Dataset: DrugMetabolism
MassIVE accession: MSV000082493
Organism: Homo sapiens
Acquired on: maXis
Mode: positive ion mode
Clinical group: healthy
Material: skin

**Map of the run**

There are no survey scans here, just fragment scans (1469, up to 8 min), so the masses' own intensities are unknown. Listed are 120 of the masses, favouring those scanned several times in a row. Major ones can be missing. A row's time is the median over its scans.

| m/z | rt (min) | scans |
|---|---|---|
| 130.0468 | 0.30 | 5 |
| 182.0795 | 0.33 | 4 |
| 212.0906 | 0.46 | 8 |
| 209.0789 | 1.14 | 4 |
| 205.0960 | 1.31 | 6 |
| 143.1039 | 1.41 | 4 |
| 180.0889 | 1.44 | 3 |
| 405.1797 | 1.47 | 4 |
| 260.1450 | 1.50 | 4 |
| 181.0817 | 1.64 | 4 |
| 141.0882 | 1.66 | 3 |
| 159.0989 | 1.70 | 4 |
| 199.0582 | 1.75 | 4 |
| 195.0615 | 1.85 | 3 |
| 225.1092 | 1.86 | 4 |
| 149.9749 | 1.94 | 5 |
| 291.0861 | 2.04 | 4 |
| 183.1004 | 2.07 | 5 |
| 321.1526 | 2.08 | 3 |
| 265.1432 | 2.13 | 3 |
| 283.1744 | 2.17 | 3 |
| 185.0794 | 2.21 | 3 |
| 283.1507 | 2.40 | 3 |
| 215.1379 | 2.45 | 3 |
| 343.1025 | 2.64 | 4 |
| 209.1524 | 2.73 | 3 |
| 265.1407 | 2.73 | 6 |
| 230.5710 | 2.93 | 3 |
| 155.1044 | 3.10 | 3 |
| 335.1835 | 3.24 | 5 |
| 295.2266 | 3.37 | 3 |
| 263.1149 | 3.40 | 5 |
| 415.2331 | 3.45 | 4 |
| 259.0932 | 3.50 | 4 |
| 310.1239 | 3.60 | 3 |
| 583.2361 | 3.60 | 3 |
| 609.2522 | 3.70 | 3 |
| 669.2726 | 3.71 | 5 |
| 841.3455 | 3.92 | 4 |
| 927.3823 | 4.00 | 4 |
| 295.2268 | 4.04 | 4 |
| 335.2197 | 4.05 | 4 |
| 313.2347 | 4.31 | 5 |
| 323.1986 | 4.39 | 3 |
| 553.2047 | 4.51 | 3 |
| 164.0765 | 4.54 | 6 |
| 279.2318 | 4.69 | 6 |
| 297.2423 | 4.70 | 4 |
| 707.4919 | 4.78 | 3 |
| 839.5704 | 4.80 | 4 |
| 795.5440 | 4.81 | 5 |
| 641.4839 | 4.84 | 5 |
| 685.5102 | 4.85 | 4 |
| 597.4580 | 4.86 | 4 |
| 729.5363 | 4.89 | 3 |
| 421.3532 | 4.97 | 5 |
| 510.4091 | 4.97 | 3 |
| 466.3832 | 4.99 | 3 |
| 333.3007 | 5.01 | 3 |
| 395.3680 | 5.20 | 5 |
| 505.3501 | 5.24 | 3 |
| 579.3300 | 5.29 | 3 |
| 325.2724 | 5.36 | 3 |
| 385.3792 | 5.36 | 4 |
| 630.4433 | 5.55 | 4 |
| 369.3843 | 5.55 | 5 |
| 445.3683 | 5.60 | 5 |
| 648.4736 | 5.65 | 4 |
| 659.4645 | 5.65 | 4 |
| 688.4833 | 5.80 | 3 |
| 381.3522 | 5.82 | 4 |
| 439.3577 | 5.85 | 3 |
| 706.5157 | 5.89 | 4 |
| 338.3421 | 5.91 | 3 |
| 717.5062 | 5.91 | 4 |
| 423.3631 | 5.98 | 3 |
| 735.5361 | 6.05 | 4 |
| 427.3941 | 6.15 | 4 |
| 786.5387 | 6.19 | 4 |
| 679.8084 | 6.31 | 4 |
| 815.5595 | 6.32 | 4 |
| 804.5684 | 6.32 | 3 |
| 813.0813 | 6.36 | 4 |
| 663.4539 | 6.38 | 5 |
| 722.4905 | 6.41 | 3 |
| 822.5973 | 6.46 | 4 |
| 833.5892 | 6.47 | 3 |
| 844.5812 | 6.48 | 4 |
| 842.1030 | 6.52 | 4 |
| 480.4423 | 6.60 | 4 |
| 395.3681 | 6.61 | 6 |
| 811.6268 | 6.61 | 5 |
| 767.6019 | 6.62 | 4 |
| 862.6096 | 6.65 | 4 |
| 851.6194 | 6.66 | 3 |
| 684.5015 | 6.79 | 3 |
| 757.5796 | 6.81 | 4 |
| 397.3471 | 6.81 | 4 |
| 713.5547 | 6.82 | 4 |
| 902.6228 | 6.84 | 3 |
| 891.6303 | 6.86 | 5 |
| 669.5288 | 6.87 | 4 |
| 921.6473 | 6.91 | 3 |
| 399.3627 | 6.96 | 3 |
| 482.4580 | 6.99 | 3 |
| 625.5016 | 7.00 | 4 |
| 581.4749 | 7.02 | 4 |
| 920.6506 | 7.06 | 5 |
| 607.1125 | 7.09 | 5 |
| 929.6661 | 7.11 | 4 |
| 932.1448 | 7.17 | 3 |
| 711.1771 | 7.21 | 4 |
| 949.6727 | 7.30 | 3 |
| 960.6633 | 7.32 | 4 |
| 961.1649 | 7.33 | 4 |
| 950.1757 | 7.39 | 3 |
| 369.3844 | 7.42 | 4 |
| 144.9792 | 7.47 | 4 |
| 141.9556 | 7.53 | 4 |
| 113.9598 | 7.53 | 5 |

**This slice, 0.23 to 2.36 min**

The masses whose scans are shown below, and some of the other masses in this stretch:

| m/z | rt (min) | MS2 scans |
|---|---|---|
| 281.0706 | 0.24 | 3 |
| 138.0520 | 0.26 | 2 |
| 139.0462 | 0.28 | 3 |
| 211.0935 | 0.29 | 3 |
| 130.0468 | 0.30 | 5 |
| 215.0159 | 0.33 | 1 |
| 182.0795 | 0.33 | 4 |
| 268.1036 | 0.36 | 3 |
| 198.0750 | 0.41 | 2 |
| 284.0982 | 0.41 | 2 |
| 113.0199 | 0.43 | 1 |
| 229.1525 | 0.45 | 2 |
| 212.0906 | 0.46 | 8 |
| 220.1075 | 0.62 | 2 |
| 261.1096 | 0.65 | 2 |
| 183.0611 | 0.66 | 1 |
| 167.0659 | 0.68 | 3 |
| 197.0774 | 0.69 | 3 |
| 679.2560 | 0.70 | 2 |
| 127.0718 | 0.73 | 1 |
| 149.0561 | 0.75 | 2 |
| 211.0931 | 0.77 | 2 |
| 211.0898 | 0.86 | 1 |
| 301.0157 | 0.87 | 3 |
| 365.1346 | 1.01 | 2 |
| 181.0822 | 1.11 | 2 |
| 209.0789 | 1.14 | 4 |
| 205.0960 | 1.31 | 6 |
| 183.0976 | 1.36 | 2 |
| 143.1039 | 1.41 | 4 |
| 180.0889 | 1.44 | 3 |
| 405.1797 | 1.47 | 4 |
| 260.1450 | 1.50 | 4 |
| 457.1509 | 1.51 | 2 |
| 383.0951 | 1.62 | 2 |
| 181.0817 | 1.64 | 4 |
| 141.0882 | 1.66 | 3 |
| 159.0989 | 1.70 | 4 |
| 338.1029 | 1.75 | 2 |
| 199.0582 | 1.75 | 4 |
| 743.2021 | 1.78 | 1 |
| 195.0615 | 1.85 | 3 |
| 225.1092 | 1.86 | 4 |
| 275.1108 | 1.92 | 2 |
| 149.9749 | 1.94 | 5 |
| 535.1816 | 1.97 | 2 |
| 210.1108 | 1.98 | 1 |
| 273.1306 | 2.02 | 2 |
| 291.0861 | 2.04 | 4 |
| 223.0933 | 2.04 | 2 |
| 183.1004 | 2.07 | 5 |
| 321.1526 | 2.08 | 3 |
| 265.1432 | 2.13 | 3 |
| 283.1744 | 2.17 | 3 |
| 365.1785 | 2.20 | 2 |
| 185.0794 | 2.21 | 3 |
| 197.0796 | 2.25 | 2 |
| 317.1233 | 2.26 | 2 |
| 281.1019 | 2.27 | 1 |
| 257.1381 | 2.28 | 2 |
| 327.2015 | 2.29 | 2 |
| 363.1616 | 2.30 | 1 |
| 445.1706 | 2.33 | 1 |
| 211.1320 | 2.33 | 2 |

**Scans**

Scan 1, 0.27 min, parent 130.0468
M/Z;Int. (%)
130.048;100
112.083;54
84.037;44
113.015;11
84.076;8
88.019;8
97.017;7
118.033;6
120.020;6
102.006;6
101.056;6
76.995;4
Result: Best ion formula, uncertain: C3H9NNaO3+. A better scan would help confirm this.

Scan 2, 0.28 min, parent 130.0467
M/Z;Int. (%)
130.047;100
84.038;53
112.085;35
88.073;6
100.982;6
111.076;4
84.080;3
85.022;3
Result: Composition C3H9NNaO3+; not identified further. A better scan would help confirm this.

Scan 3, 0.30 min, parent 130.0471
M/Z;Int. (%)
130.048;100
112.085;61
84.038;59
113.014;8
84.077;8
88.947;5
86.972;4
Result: Composition C3H9NNaO3+; not identified further. A better scan would help confirm this.

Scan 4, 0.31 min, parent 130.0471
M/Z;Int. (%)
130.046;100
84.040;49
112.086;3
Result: Composition C3H9NNaO3+; not identified further. A better scan would help confirm this.

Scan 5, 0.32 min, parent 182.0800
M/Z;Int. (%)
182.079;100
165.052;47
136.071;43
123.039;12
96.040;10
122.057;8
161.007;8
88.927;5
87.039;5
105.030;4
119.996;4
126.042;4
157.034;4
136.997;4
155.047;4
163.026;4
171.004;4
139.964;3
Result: Composition C9H12NO3+; not identified further.

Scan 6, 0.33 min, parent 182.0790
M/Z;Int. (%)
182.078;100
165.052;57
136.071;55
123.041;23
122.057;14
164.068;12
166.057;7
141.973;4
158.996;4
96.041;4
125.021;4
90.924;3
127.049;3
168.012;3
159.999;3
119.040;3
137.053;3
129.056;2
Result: Composition C9H12NO3+; not identified further. A better scan would help confirm this.

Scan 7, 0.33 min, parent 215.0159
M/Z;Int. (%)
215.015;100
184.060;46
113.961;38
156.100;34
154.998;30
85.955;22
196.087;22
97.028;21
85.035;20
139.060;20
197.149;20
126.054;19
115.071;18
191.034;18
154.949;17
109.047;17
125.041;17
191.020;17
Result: Composition C6H8NaO7+; not identified further. This ion alone may not settle the call.

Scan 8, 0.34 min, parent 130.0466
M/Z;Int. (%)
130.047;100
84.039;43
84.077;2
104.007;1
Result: Composition C3H9NNaO3+; not identified further. A better scan would help confirm this.

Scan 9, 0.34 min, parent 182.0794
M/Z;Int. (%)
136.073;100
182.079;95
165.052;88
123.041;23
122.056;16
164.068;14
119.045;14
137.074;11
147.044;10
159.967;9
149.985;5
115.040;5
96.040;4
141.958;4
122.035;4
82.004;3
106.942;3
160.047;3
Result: Composition C9H12NO3+; not identified further. A better scan would help confirm this.

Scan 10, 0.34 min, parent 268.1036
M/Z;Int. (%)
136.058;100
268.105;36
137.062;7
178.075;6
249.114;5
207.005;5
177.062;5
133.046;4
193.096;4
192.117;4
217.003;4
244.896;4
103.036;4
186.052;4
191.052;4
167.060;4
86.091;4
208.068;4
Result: Best ion formula, uncertain: C10H14N5O4+.
Structure candidates for C10H13N5O4 [M+H]+, most likely first:
Adenosine, Nc1ncnc2c1ncn2C1OC(CO)C(O)C1O 0.26
something else 0.74
Peak formulas, by exact mass:
268.105 C10H14N5O4+ precursor
177.062 C4H9N4O4+

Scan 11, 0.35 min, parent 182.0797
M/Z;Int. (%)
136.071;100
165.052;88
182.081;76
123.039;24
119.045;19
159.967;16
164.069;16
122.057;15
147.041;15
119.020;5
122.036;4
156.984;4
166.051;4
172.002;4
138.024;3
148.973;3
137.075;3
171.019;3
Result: Composition C9H12NO3+; not identified further. A better scan would help confirm this.

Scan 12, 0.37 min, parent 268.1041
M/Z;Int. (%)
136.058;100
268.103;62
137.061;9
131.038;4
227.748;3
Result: Best ion formula, uncertain: C10H14N5O4+.
Structure candidates for C10H13N5O4 [M+H]+, most likely first:
Adenosine, Nc1ncnc2c1ncn2C1OC(CO)C(O)C1O 0.26
2-(6-aminopurin-9-yl)-5-methoxyoxolane-3,4-diol, COC1OC(n2cnc3c(N)ncnc32)C(O)C1O 0.04
something else 0.70

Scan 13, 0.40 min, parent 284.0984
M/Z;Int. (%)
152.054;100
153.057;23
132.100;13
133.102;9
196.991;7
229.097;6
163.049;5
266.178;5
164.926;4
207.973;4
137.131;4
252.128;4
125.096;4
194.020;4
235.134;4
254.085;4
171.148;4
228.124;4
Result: Best ion formula, uncertain: C10H14N5O5+.
Structure candidates for C10H13N5O5 [M+H]+, most likely first:
Guanosine, Nc1nc2c(ncn2C2OC(CO)C(O)C2O)c(=O)[nH]1 0.10
something else 0.90
Peak formulas, by exact mass:
163.049 C8H7N2O2+
152.054 C4H10NO5+

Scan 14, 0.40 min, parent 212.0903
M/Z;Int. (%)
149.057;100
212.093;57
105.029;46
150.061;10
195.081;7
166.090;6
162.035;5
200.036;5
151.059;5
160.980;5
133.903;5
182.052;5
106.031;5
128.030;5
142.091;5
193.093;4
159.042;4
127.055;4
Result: Best ion formula, uncertain: C10H14NO4+. Some main peaks are unassigned, so the spectrum may be mixed.

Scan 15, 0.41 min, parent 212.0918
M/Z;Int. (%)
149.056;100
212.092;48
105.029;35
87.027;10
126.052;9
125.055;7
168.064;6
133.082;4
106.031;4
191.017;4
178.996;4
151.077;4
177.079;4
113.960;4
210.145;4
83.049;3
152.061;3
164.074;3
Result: Likely formula C10H10O4 ([M+NH4]+, ion C10H14NO4+). Some main peaks are unassigned, so the spectrum may be mixed.

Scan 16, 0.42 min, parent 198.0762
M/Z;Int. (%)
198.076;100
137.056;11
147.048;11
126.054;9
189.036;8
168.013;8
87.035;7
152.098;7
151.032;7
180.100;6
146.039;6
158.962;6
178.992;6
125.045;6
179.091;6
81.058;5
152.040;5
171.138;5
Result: Composition C9H12NO4+; not identified further. A better scan would help confirm this.

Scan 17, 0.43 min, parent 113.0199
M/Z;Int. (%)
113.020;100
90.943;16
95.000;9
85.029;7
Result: Likely inorganic or metal-containing ion. A better scan would help confirm this.

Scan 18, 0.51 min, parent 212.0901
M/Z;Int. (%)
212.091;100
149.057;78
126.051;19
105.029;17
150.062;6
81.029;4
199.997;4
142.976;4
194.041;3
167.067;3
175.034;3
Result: Likely formula C10H10O4 ([M+NH4]+, ion C10H14NO4+). Some main peaks are unassigned, so the spectrum may be mixed.

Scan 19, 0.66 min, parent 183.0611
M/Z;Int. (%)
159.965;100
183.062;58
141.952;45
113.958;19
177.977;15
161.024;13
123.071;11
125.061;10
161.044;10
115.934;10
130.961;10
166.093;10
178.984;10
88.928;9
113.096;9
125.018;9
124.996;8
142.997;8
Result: Likely inorganic or metal-containing ion. A better scan would help confirm this.

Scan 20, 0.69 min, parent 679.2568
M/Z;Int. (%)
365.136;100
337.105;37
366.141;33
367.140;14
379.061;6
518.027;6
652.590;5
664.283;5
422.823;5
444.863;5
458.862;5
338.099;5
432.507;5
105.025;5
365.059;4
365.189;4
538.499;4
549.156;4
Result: Ranked ion formulas (unconfirmed): C33H43O15+, score 0.36. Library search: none.

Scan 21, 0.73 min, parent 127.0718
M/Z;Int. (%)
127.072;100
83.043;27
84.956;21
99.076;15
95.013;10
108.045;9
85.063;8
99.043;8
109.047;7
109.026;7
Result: Best ion formula, uncertain: C5H12NaO2+. A better scan would help confirm this.

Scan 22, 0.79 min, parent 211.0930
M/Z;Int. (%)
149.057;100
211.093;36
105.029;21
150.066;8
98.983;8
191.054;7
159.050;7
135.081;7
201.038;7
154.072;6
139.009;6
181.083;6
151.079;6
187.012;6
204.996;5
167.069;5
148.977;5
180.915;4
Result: Best ion formula, uncertain: C9H16NaO4+. A better scan would help confirm this.
Peak formulas, by exact mass:
211.093 C9H16NaO4+ precursor
181.083 C8H14NaO3+
149.057 C7H10NaO2+
135.081 C9H11O+
105.029 C5H6NaO+

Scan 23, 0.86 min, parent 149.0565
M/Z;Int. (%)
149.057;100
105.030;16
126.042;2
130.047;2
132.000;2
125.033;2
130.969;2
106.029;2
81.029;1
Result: Ranked ion formulas (unconfirmed): C4H9N2O4+, score 0.10. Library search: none.

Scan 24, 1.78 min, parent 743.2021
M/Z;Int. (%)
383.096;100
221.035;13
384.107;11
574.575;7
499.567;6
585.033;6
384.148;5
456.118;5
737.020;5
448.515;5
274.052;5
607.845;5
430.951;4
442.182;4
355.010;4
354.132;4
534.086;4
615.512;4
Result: Ranked ion formulas (unconfirmed): C32H39O20+, score 0.46. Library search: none.

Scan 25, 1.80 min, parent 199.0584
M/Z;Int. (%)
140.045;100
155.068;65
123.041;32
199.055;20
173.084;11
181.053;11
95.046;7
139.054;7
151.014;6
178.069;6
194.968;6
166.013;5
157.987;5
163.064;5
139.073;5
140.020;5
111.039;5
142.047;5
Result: Composition C9H11O5+; not identified further. A better scan would help confirm this.

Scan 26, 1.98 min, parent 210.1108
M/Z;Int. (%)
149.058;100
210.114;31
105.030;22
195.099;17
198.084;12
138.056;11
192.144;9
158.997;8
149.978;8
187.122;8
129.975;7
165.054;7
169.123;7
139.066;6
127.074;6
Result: Likely formula C11H15NO3 ([M+H]+, ion C11H16NO3+). A better scan would help confirm this.
Structure candidates for C11H15NO3 [M+H]+, most likely first:
N,N-bis(2-hydroxyethyl)benzamide, O=C(c1ccccc1)N(CCO)CCO 0.17
something else 0.83
Peak formulas, by exact mass:
210.114 C11H16NO3+ precursor
165.054 C9H9O3+
149.058 C9H9O2+
138.056 C7H8NO2+
127.074 C7H11O2+

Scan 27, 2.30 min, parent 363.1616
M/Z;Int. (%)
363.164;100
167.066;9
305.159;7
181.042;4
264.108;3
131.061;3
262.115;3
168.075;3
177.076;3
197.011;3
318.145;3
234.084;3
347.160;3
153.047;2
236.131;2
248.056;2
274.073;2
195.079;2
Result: Best ion formula, uncertain: C16H27O9+. A better scan would help confirm this.

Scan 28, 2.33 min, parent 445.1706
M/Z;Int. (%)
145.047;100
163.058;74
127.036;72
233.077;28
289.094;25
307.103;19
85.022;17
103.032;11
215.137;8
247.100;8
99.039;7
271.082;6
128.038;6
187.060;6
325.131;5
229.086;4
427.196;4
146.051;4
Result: Best ion formula, uncertain: C20H29O11+. Some main peaks are unassigned, so the spectrum may be mixed.

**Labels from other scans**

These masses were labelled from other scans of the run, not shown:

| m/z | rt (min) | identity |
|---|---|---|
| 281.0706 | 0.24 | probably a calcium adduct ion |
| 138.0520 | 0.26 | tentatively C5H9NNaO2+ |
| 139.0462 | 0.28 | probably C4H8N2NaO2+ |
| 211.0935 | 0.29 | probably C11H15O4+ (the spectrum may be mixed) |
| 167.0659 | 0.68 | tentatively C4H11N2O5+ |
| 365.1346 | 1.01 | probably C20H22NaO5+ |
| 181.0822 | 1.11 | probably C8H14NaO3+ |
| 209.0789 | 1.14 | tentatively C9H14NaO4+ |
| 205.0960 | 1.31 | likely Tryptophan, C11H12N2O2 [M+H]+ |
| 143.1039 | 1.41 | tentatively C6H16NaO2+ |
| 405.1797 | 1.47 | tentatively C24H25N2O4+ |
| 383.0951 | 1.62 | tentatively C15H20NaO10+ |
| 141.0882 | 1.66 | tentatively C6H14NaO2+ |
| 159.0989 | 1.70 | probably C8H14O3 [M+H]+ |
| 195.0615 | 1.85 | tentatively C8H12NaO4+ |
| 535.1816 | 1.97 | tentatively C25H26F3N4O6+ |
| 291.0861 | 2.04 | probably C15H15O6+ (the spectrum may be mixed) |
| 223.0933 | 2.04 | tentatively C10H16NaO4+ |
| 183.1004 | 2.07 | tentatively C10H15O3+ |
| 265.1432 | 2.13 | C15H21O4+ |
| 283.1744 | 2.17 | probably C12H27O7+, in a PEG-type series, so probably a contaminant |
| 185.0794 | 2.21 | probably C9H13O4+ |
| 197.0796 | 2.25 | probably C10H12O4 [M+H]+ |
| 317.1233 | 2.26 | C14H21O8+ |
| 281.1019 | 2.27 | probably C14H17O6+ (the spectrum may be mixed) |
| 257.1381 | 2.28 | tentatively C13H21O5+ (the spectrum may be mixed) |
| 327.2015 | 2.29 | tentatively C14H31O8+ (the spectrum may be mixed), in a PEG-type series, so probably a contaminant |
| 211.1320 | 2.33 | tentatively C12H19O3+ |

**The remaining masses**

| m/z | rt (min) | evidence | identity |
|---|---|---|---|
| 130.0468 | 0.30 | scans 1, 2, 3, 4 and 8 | tentatively C3H9NNaO3+ |
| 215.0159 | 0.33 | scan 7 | probably C6H8NaO7+ |
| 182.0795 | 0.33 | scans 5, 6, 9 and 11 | probably C9H12NO3+ |
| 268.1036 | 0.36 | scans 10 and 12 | tentatively C10H14N5O4+ |
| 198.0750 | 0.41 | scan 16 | probably C9H12NO4+ |
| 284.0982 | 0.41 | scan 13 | tentatively C10H14N5O5+ |
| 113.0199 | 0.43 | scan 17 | probably an inorganic or metal-containing ion |
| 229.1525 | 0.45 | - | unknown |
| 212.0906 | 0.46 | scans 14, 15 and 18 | probably C10H10O4 [M+NH4]+ (the spectrum may be mixed) |
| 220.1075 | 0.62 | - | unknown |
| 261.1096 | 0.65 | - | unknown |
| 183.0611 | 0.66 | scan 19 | probably an inorganic or metal-containing ion |
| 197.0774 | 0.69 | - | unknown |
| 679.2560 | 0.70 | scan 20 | unknown |
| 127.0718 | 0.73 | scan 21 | tentatively C5H12NaO2+ |
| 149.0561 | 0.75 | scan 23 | unknown |
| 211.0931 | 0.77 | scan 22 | tentatively C9H16NaO4+ |
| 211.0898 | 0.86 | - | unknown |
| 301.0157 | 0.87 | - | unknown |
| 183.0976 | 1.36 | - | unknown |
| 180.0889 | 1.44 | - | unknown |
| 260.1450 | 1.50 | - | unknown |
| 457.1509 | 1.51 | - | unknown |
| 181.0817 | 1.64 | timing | probably [M+Na]+ of the molecule that gives 159.0989 (C8H14O3) |
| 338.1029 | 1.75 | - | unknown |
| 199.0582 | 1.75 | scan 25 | probably C9H11O5+ |
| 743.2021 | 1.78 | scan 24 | unknown |
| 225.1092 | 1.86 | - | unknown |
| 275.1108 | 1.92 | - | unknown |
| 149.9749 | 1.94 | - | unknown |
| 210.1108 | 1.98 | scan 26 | probably C11H15NO3 [M+H]+ |
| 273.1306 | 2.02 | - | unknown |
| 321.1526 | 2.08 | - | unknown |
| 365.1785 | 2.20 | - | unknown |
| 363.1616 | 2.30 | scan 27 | tentatively C16H27O9+ |
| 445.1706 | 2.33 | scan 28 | tentatively C20H29O11+ (the spectrum may be mixed) |

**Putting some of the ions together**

- At 1.70 min, 2 masses probably come from one molecule, C8H14O3: 159.0989 [M+H]+ and 181.0817 [M+Na]+.